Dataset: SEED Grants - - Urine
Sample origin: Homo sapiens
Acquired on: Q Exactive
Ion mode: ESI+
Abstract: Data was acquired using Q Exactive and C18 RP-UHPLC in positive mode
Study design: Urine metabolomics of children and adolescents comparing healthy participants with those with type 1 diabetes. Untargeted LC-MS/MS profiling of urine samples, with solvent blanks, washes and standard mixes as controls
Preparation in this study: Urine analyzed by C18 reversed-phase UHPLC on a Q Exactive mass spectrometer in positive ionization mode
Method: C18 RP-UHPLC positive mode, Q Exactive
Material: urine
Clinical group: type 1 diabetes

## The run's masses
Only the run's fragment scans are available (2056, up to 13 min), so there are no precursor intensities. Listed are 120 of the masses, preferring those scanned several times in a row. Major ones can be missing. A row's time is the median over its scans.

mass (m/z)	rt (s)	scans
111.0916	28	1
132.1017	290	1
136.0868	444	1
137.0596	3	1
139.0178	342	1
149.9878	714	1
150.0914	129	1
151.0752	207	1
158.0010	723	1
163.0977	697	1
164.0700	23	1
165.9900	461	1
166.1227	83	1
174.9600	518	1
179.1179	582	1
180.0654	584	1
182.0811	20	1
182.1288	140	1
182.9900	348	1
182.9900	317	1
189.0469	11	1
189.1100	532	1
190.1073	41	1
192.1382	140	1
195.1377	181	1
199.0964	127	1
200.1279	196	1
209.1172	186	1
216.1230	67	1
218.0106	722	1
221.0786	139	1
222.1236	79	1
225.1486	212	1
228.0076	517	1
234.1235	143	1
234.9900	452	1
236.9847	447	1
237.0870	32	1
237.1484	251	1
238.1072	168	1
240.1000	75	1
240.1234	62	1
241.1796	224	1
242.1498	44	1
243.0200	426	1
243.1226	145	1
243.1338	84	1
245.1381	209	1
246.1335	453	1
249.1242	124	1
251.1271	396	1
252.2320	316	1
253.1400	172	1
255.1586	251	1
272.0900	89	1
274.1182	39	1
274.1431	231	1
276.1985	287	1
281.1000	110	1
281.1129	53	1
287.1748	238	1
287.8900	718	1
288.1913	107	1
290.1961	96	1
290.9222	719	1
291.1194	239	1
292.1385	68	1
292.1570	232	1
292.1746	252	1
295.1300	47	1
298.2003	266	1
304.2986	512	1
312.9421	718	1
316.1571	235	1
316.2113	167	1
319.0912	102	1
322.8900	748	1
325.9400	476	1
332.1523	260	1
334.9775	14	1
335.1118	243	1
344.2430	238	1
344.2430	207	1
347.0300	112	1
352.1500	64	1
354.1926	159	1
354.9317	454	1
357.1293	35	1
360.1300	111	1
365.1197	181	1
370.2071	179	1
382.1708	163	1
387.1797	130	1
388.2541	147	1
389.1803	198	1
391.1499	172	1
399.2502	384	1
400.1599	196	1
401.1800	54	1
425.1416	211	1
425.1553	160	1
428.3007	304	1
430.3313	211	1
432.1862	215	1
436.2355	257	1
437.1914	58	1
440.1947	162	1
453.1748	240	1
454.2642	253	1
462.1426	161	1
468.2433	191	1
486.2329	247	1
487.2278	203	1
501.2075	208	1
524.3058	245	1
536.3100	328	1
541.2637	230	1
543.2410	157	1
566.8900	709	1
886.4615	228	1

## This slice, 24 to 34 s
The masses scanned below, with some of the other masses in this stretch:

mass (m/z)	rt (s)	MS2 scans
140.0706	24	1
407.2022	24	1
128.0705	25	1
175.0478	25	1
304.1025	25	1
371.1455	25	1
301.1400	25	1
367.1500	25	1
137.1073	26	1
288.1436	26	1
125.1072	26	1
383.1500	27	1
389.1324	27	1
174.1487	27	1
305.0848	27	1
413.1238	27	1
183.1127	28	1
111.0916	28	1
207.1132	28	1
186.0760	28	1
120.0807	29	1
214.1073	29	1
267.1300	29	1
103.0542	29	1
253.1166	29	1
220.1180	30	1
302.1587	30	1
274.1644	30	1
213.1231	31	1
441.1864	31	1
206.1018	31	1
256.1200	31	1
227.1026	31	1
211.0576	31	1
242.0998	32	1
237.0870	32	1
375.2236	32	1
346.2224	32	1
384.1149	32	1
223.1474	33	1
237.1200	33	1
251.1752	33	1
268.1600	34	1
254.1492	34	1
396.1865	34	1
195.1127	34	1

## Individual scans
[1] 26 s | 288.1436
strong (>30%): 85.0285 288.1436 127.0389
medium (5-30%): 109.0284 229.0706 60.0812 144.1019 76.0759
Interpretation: Ion formula C13H22NO6+; adduct and structure open. Class: Fatty Acyls.
Assigned peaks: m/z 60.0812 C3H10N+ | m/z 76.0759 C3H10NO+ | m/z 85.0285 C4H5O2+ | m/z 109.0284 C6H5O2+ | m/z 127.0389 C6H7O3+ | m/z 144.1019 C7H14NO2+ | m/z 229.0706 C10H13O6+ (C3H9N lost) | m/z 288.1436 C13H22NO6+ (precursor)

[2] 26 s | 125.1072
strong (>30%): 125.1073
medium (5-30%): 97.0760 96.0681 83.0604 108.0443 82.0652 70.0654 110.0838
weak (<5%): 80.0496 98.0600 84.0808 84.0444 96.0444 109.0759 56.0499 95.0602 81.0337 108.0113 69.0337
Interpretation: Ion formula C7H13N2+; adduct and structure open.
Assigned peaks: m/z 56.0499 C3H6N+ (C4H7N lost) | m/z 70.0654 C4H8N+ (C3H5N lost) | m/z 80.0496 C5H6N+ (C2H7N lost) | m/z 82.0652 C5H8N+ (C2H5N lost) | m/z 83.0604 C4H7N2+ (C3H6 lost) | m/z 84.0808 C5H10N+ (C2H3N lost) | m/z 95.0602 C5H7N2+ (C2H6 lost) | m/z 97.0760 C5H9N2+ (C2H4 lost) | m/z 109.0759 C6H9N2+ (CH4 lost) | m/z 125.1073 C7H13N2+ (precursor)

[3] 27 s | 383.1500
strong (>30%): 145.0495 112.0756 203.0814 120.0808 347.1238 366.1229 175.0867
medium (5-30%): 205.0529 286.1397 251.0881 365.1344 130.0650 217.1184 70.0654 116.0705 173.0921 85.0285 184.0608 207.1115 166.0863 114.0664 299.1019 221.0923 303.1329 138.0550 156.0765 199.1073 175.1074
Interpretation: Losses from the precursor: NH3 to 366.1229. Small ions: 173.0921 C7H13N2O3+, 156.0765 C6H10N3O2+, 145.0495 C6H9O4+, 138.0550 C7H8NO2+, 130.0650 C9H8N+, 120.0808 C8H10N+, 116.0705 C5H10NO2+, 114.0664 C4H8N3O+, 112.0756 C6H10NO+, 85.0285 C4H5O2+, 70.0654 C4H8N+. Commonly read as 130.0650 (indole methylene), 120.0808 (phenylalanine immonium), 70.0654 (proline immonium), though other structures fit. Tentative formulas, best first: C15H23N6O4S+, score 0.08.

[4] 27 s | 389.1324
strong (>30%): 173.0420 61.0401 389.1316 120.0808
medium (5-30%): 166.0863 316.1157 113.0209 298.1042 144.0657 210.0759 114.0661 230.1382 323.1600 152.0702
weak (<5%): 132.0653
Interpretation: Ion formula probably C17H22N2NaO7+.
Structure candidates for C17H22N2O7 [M+Na]+, most likely first: O=C(O)C1Cc2c([nH]c3ccccc23)C(C(O)C(O)C(O)C(O)CO)N1, p=0.49 | Tryptophan 2-C-mannoside, NC(Cc1c(C2OC(CO)C(O)C(O)C2O)[nH]c2ccccc12)C(=O)O, p=0.04 | not listed, p=0.47
Assigned peaks: m/z 113.0209 C3H6NaO3+ | m/z 120.0808 C8H10N+ | m/z 132.0653 C5H10NO3+ | m/z 144.0657 C6H10NO3+ | m/z 152.0702 C8H10NO2+ | m/z 166.0863 C9H12NO2+ | m/z 173.0420 C5H10NaO5+ | m/z 210.0759 C10H12NO4+ | m/z 230.1382 C11H20NO4+ | m/z 298.1042 C15H17NNaO4+ (C2H5NO3 lost) | m/z 316.1157 C15H19NNaO5+ (C2H3NO2 lost) | m/z 389.1316 C17H22N2NaO7+ (precursor)

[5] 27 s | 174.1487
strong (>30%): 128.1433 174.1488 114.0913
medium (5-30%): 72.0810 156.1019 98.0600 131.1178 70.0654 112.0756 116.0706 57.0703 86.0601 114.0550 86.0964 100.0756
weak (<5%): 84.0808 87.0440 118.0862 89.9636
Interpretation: Ion C9H20NO2+, likely [M+H]+ of C9H19NO2; structure open.
Assigned peaks: m/z 57.0703 C4H9+ | m/z 70.0654 C4H8N+ | m/z 72.0810 C4H10N+ | m/z 84.0808 C5H10N+ (C4H10O2 lost) | m/z 86.0601 C4H8NO+ (C5H12O lost) | m/z 86.0964 C5H12N+ (C4H8O2 lost) | m/z 87.0440 C4H7O2+ (C5H13N lost) | m/z 100.0756 C5H10NO+ (C4H10O lost) | m/z 112.0756 C6H10NO+ | m/z 114.0913 C6H12NO+ (C3H8O lost) | m/z 116.0706 C5H10NO2+ (C4H10 lost) | m/z 118.0862 C5H12NO2+ (C4H8 lost) | m/z 128.1433 C8H18N+ (CH2O2 lost) | m/z 174.1488 C9H20NO2+ (precursor)

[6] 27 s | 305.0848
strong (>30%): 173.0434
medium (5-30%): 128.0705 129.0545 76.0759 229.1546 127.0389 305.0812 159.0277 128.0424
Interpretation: Losses from the precursor: C5H8O4 to 173.0434. Small ions: 129.0545 C6H9O3+, 128.0705 C6H10NO2+, 127.0389 C6H7O3+, 76.0759 C3H10NO+.

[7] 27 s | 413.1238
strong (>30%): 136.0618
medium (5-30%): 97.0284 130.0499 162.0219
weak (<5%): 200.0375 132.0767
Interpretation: Ion C15H21N6O6S+, likely [M+H]+ of C15H20N6O6S; structure open. Class: 5'-deoxyribonucleosides.
Structure candidates for C15H20N6O6S [M+H]+, most likely first: CC(=O)NC(CSCC1OC(n2cnc3c(N)ncnc32)C(O)C1O)C(=O)O (in silico), p=0.22 | not listed, p=0.78
Assigned peaks: m/z 97.0284 C5H5O2+ | m/z 130.0499 C5H8NO3+ | m/z 132.0767 C4H10N3O2+ | m/z 136.0618 C5H6N5+ | m/z 162.0219 C5H8NO3S+ | m/z 200.0375 C8H10NO3S+

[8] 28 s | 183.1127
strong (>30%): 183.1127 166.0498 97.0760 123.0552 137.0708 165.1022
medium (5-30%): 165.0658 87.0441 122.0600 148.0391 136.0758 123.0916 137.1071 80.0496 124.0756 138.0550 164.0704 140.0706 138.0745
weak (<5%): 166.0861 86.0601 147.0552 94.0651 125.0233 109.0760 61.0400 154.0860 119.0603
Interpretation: Ion C9H15N2O2+, likely [M+H]+ of C9H14N2O2; structure open.
Assigned peaks: m/z 80.0496 C5H6N+ | m/z 86.0601 C4H8NO+ (C5H7NO lost) | m/z 87.0441 C4H7O2+ (C5H8N2 lost) | m/z 94.0651 C6H8N+ (C3H7NO2 lost) | m/z 97.0760 C5H9N2+ (C4H6O2 lost) | m/z 109.0760 C6H9N2+ (C3H6O2 lost) | m/z 119.0603 C7H7N2+ | m/z 122.0600 C7H8NO+ (C2H7NO lost) | m/z 123.0552 C6H7N2O+ (C3H8O lost) | m/z 123.0916 C7H11N2+ (C2H4O2 lost) | m/z 124.0756 C7H10NO+ (C2H5NO lost) | m/z 136.0758 C8H10NO+ (CH5NO lost) | m/z 137.0708 C7H9N2O+ (C2H6O lost) | m/z 137.1071 C8H13N2+ (CH2O2 lost) | m/z 138.0550 C7H8NO2+ (C2H7N lost) | m/z 140.0706 C7H10NO2+ (C2H5N lost) | m/z 154.0860 C8H12NO2+ (CH3N lost) | m/z 165.1022 C9H13N2O+ (H2O lost) | m/z 166.0861 C9H12NO2+ (NH3 lost) | m/z 183.1127 C9H15N2O2+ (precursor)

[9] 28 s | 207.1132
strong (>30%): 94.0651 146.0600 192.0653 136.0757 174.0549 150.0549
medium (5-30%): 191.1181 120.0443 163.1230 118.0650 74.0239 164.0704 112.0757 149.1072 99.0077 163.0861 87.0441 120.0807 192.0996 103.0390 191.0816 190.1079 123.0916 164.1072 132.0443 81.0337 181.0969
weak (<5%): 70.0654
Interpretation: Ion formula probably C11H15N2O2+. The call may need more than this one scan.
Assigned peaks: m/z 70.0654 C4H8N+ | m/z 74.0239 C2H4NO2+ | m/z 81.0337 C5H5O+ | m/z 87.0441 C4H7O2+ | m/z 94.0651 C6H8N+ | m/z 112.0757 C6H10NO+ (C5H5NO lost) | m/z 118.0650 C8H8N+ (C3H7NO2 lost) | m/z 120.0443 C7H6NO+ (C4H9NO lost) | m/z 120.0807 C8H10N+ (C3H5NO2 lost) | m/z 123.0916 C7H11N2+ (C4H4O2 lost) | m/z 132.0443 C8H6NO+ (C3H9NO lost) | m/z 136.0757 C8H10NO+ (C3H5NO lost) | m/z 146.0600 C9H8NO+ (C2H7NO lost) | m/z 149.1072 C9H13N2+ (C2H2O2 lost) | m/z 150.0549 C8H8NO2+ (C3H7N lost) | m/z 163.0861 C9H11N2O+ (C2H4O lost) | m/z 163.1230 C10H15N2+ (CO2 lost) | m/z 164.0704 C9H10NO2+ (C2H5N lost) | m/z 164.1072 C10H14NO+ (HNCO lost) | m/z 181.0969 C9H13N2O2+ (C2H2 lost) | m/z 191.0816 C10H11N2O2+ (CH4 lost)

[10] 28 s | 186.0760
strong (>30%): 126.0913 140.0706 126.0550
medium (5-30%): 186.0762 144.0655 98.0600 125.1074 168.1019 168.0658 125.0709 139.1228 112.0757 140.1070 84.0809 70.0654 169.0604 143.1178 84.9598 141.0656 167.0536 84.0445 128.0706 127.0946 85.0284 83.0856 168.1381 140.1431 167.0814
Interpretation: Ion formula C8H12NO4+; adduct and structure open.
Assigned peaks: m/z 70.0654 C4H8N+ | m/z 83.0856 C6H11+ | m/z 84.0445 C4H6NO+ | m/z 84.0809 C5H10N+ | m/z 85.0284 C4H5O2+ | m/z 98.0600 C5H8NO+ (C3H4O3 lost) | m/z 112.0757 C6H10NO+ (C2H2O3 lost) | m/z 126.0550 C6H8NO2+ (C2H4O2 lost) | m/z 128.0706 C6H10NO2+ (C2H2O2 lost) | m/z 140.0706 C7H10NO2+ (CH2O2 lost) | m/z 144.0655 C6H10NO3+ (C2H2O lost) | m/z 168.0658 C8H10NO3+ (H2O lost) | m/z 186.0762 C8H12NO4+ (precursor)

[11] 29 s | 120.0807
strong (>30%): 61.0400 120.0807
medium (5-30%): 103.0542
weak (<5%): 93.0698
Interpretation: Ion formula C8H10N+; adduct and structure open. Much of the strong signal is not assigned to this ion.

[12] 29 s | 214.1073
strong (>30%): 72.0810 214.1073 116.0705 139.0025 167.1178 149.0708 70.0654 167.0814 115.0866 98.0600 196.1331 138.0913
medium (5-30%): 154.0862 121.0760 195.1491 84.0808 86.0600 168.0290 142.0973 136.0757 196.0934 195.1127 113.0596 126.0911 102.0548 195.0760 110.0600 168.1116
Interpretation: Ion formula probably C10H16NO4+.
Assigned peaks: m/z 70.0654 C4H8N+ | m/z 72.0810 C4H10N+ | m/z 84.0808 C5H10N+ | m/z 86.0600 C4H8NO+ | m/z 98.0600 C5H8NO+ | m/z 102.0548 C4H8NO2+ | m/z 110.0600 C6H8NO+ | m/z 113.0596 C6H9O2+ | m/z 116.0705 C5H10NO2+ (C5H6O2 lost) | m/z 126.0911 C7H12NO+ (C3H4O3 lost) | m/z 136.0757 C8H10NO+ (C2H6O3 lost) | m/z 138.0913 C8H12NO+ (C2H4O3 lost) | m/z 154.0862 C8H12NO2+ (C2H4O2 lost) | m/z 214.1073 C10H16NO4+ (precursor)

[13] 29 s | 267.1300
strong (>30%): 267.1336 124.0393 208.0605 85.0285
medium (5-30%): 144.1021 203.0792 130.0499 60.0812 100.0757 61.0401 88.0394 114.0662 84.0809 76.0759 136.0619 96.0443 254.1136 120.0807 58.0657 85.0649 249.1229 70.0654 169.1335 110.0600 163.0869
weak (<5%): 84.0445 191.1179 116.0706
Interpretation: Small ions: 169.1335 C9H17N2O+, 144.1021 C7H14NO2+, 136.0619 C5H6N5+, 130.0499 C5H8NO3+, 116.0706 C5H10NO2+, 114.0662 C4H8N3O+, 110.0600 C6H8NO+, 100.0757 C5H10NO+, 96.0443 C5H6NO+, 88.0394 C3H6NO2+, 85.0649 C5H9O+, 85.0285 C4H5O2+, 84.0809 C5H10N+, 84.0445 C4H6NO+, 76.0759 C3H10NO+, 70.0654 C4H8N+, 60.0812 C3H10N+, 58.0657 C3H8N+. Commonly read as 85.0285 (the acylcarnitine marker), though other structures fit.

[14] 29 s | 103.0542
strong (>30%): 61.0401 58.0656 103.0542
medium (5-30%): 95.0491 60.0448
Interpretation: Ion formula C8H7+; adduct and structure open. Another ion of the same compound would help confirm this. Much of the strong signal is not assigned to this ion.

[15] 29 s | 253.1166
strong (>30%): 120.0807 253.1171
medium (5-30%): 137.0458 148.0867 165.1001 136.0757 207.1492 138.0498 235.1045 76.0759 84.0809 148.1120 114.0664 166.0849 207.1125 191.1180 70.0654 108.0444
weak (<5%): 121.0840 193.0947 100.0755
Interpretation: Ion C10H18N2NaO4+, likely [M+Na]+ of C10H18N2O4; structure open. A better scan would help confirm this.
Structure candidates for C10H18N2O4 [M+Na]+, most likely first: N,N'-Diacetyl-lysine, CC(=O)NCCCCC(NC(C)=O)C(=O)O, p=0.42 | not listed, p=0.58
Assigned peaks: m/z 70.0654 C4H8N+ | m/z 76.0759 C3H10NO+ | m/z 84.0809 C5H10N+ | m/z 100.0755 C5H10NO+ | m/z 108.0444 C6H6NO+ | m/z 120.0807 C8H10N+ | m/z 136.0757 C8H10NO+ | m/z 165.1001 C7H14N2NaO+ (C3H4O3 lost) | m/z 193.0947 C8H14N2NaO2+ (C2H4O2 lost) | m/z 235.1045 C10H16N2NaO3+ (H2O lost) | m/z 253.1171 C10H18N2NaO4+ (precursor)

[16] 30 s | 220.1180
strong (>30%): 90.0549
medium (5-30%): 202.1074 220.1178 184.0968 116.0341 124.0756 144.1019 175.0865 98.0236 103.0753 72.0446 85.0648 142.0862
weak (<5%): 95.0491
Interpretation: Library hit: pantothenic acid; C9H17NO5; [M+H]+; CC(C)(CO)C(O)C(=O)NCCC(=O)O. Belongs to Organic oxygen compounds > Organooxygen compounds.
Assigned peaks: m/z 72.0446 C3H6NO+ | m/z 85.0648 C5H9O+ | m/z 90.0549 C3H8NO2+ | m/z 95.0491 C6H7O+ | m/z 98.0236 C4H4NO2+ | m/z 103.0753 C5H11O2+ (piece *C(O)C(C)(C)CO) | m/z 116.0341 C4H6NO3+ (piece *C(=O)NCCC(=O)O) | m/z 124.0756 C7H10NO+ | m/z 142.0862 C7H12NO2+ (C2H6O3 lost) | m/z 184.0968 C9H14NO3+ (2 H2O lost) | m/z 202.1074 C9H16NO4+ (H2O lost) | m/z 220.1178 C9H18NO5+ (precursor)

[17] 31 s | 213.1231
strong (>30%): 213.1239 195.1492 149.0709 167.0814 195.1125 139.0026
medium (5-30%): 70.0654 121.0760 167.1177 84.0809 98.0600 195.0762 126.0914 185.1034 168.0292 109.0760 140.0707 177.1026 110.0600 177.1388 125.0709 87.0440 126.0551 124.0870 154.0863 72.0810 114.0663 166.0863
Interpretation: Ion formula probably C10H17N2O3+.
Assigned peaks: m/z 70.0654 C4H8N+ | m/z 72.0810 C4H10N+ | m/z 84.0809 C5H10N+ | m/z 87.0440 C4H7O2+ | m/z 98.0600 C5H8NO+ | m/z 109.0760 C6H9N2+ | m/z 110.0600 C6H8NO+ | m/z 121.0760 C7H9N2+ (C3H8O3 lost) | m/z 125.0709 C6H9N2O+ (C4H8O2 lost) | m/z 126.0551 C6H8NO2+ (C4H9NO lost) | m/z 126.0914 C7H12NO+ (C3H5NO2 lost) | m/z 140.0707 C7H10NO2+ (C3H7NO lost) | m/z 149.0709 C8H9N2O+ | m/z 154.0863 C8H12NO2+ (C2H5NO lost) | m/z 166.0863 C9H12NO2+ (CH5NO lost) | m/z 167.0814 C8H11N2O2+ (C2H6O lost) | m/z 167.1177 C9H15N2O+ (CH2O2 lost) | m/z 177.1026 C10H13N2O+ (2 H2O lost) | m/z 195.1125 C10H15N2O2+ (H2O lost) | m/z 213.1239 C10H17N2O3+ (precursor)

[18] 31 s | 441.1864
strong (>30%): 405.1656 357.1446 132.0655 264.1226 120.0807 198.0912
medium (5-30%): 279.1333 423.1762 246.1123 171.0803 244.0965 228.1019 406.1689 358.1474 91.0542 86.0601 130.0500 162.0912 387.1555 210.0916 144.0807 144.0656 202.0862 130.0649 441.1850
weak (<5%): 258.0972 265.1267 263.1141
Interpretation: Ion C20H29N2O9+, likely [M+H]+ of C20H28N2O9; structure open.
Structure candidates for C20H28N2O9 [M+H]+, most likely first: O=C(CNC(Cc1ccccc1)C(=O)N1CC(O)CC1C(=O)O)C(O)C(O)C(O)CO (in silico), p=0.19 | not listed, p=0.81
Assigned peaks: m/z 86.0601 C4H8NO+ | m/z 91.0542 C7H7+ | m/z 120.0807 C8H10N+ | m/z 130.0500 C5H8NO3+ | m/z 130.0649 C9H8N+ | m/z 132.0655 C5H10NO3+ | m/z 144.0656 C6H10NO3+ | m/z 144.0807 C10H10N+ | m/z 162.0912 C10H12NO+ | m/z 171.0803 C12H11O+ | m/z 198.0912 C13H12NO+ | m/z 202.0862 C12H12NO2+ | m/z 210.0916 C14H12NO+ | m/z 228.1019 C14H14NO2+ | m/z 244.0965 C14H14NO3+ | m/z 246.1123 C14H16NO3+ | m/z 258.0972 C11H16NO6+ | m/z 264.1226 C14H18NO4+ | m/z 279.1333 C14H19N2O4+ | m/z 357.1446 C19H21N2O5+ | m/z 387.1555 C20H23N2O6+ (3 H2O lost) | m/z 405.1656 C20H25N2O7+ (2 H2O lost) | m/z 423.1762 C20H27N2O8+ (H2O lost) | m/z 441.1850 C20H29N2O9+ (precursor)

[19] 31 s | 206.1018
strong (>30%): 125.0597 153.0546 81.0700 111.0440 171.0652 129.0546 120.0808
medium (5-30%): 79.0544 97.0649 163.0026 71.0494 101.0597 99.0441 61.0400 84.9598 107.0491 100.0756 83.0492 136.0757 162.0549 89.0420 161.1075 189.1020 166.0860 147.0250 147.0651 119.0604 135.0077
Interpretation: Ion C8H16NO5+, likely [M+NH4]+ of C8H12O5; structure open.
Assigned peaks: m/z 71.0494 C4H7O+ | m/z 79.0544 C6H7+ | m/z 81.0700 C6H9+ | m/z 83.0492 C5H7O+ | m/z 97.0649 C6H9O+ | m/z 99.0441 C5H7O2+ | m/z 101.0597 C5H9O2+ | m/z 107.0491 C7H7O+ | m/z 111.0440 C6H7O2+ | m/z 125.0597 C7H9O2+ | m/z 129.0546 C6H9O3+ (C2H7NO2 lost) | m/z 147.0651 C6H11O4+ (C2H5NO lost) | m/z 153.0546 C8H9O3+ (2 H2O + NH3 lost) | m/z 171.0652 C8H11O4+ (H2O + NH3 lost)

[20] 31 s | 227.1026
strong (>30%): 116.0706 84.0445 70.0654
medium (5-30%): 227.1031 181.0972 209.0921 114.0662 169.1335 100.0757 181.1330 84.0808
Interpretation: [M+H]+ of PyroGlu-Pro (C10H14N2O4); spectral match. O=C1CCC(C(=O)N2CCCC2C(=O)O)N1.
Assigned peaks: m/z 70.0654 C4H8N+ pyrrolinium (proline/pyrrolidine immonium) | m/z 84.0445 C4H6NO+ (piece *C1CCC(=O)N1) | m/z 84.0808 C5H10N+ | m/z 116.0706 C5H10NO2+ | m/z 181.0972 C9H13N2O2+ (CH2O2 lost) | m/z 209.0921 C10H13N2O3+ (H2O lost) | m/z 227.1031 C10H15N2O4+ (precursor)

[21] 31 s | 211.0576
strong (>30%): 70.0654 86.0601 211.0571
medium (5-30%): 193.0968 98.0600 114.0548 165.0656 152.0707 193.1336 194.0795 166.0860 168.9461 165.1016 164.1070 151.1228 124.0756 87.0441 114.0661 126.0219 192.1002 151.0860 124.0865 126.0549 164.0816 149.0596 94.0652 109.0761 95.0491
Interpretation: Appears at about the same time as scan 19, and together they fit one molecule, C8H12O5, as [M+NH4]+ there and [M+Na]+ here. From this scan alone: Small ions: 114.0661 C4H8N3O+, 95.0491 C6H7O+, 87.0441 C4H7O2+.

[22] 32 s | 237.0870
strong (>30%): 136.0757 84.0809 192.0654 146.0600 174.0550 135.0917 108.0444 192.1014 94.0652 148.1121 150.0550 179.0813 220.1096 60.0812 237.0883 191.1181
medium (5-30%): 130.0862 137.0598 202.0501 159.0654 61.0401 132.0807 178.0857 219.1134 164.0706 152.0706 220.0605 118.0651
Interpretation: [M+H]+ of C11H12N2O4, probably Formylkynurenine, NC(CC(=O)c1ccccc1NC=O)C(=O)O.
Structure candidates for C11H12N2O4 [M+H]+, most likely first: Formylkynurenine, NC(CC(=O)c1ccccc1NC=O)C(=O)O, p=0.79 | 4-(2-aminophenyl)-2-formamido-4-oxobutanoic acid, Nc1ccccc1C(=O)CC(NC=O)C(=O)O, p=0.09 | not listed, p=0.12
Assigned peaks: m/z 84.0809 C5H10N+ | m/z 94.0652 C6H8N+ | m/z 108.0444 C6H6NO+ | m/z 118.0651 C8H8N+ | m/z 132.0807 C9H10N+ | m/z 135.0917 C8H11N2+ | m/z 136.0757 C8H10NO+ | m/z 137.0598 C8H9O2+ | m/z 146.0600 C9H8NO+ (C2H5NO3 lost) | m/z 150.0550 C8H8NO2+ (piece *C(=O)c1ccccc1NC=O) | m/z 152.0706 C8H10NO2+ (C3H3NO2 lost) | m/z 159.0654 C7H11O4+ (C4H2N2 lost) | m/z 164.0706 C9H10NO2+ (piece *CC(=O)c1ccccc1NC=O) | m/z 174.0550 C10H8NO2+ (CH5NO2 lost) | m/z 178.0857 C10H12NO2+ (CHNO2 lost) | m/z 179.0813 C9H11N2O2+ (C2H2O2 lost) | m/z 192.0654 C10H10NO3+ (CH3NO lost) | m/z 202.0501 C11H8NO3+ (H2O + NH3 lost) | m/z 220.0605 C11H10NO4+ (NH3 lost) | m/z 237.0883 C11H13N2O4+ (precursor)

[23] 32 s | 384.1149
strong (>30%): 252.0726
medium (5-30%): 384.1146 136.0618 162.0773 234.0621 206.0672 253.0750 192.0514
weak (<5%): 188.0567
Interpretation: S-N6-succinyladenosine, C14H17N5O8, [M+H]+, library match (level 2). SMILES O=C(O)CC(Nc1ncnc2c1ncn2C1OC(CO)C(O)C1O)C(=O)O.
Assigned peaks: m/z 136.0618 C5H6N5+ protonated adenine | m/z 162.0773 C7H8N5+ | m/z 188.0567 C8H6N5O+ | m/z 192.0514 C7H6N5O2+ | m/z 206.0672 C8H8N5O2+ | m/z 234.0621 C9H8N5O3+ | m/z 252.0726 C9H10N5O4+ (piece *n1cnc2c(NC(CC(=O)O)C(=O)O)ncnc21) | m/z 384.1146 C14H18N5O8+ (precursor)

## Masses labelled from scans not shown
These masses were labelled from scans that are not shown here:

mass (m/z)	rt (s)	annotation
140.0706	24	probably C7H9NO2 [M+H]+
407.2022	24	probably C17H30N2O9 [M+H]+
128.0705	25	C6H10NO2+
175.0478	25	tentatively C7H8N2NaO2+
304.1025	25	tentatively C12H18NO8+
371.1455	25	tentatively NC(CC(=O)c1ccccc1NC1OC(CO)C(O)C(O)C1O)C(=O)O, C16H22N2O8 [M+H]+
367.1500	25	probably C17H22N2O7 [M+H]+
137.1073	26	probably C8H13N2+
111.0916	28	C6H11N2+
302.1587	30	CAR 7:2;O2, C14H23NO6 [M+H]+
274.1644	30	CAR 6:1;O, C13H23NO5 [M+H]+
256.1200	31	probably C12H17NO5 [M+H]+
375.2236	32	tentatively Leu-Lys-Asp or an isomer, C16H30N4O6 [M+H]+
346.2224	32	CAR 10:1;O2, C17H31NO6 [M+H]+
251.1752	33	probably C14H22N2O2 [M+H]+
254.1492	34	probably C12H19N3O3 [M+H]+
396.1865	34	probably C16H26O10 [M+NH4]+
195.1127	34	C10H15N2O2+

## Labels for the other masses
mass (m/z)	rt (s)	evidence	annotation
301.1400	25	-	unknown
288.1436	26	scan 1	C13H22NO6+
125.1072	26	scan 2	C7H13N2+
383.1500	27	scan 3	unknown
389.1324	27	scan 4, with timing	probably [M+Na]+ of the molecule that gives 367.1500 (C17H22N2O7)
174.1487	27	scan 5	probably C9H19NO2 [M+H]+
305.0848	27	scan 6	unknown
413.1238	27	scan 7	probably C15H20N6O6S [M+H]+
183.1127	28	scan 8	probably C9H14N2O2 [M+H]+
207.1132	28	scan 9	tentatively C11H15N2O2+
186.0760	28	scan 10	C8H12NO4+
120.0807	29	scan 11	probably C8H10N+ (the spectrum may be mixed)
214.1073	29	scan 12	tentatively C10H16NO4+
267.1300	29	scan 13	unknown
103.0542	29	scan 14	probably C8H7+ (the spectrum may be mixed)
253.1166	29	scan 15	probably C10H18N2O4 [M+Na]+
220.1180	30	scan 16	putatively pantothenic acid, C9H17NO5 [M+H]+
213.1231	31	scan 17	tentatively C10H17N2O3+
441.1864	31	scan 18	probably C20H28N2O9 [M+H]+
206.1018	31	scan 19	probably C8H12O5 [M+NH4]+
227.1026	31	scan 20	putatively PyroGlu-Pro, C10H14N2O4 [M+H]+
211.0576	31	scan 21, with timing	probably [M+Na]+ of the molecule that gives 206.1018 (C8H12O5)
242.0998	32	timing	probably [M+Na]+ of the molecule that gives 220.1180 (putatively pantothenic acid)
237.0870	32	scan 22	likely Formylkynurenine, C11H12N2O4 [M+H]+
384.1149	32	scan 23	putatively S-N6-succinyladenosine, C14H17N5O8 [M+H]+
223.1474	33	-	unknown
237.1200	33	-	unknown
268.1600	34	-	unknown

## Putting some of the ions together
- At 25 s, 2 masses probably come from one molecule, C17H22N2O7: 367.1500 [M+H]+ and 389.1324 [M+Na]+.
- At 30 s, 2 masses probably come from one molecule, putatively pantothenic acid (C9H17NO5): 220.1180 [M+H]+ and 242.0998 [M+Na]+.
- At 31 s, 2 masses probably come from one molecule, C8H12O5: 206.1018 [M+NH4]+ and 211.0576 [M+Na]+.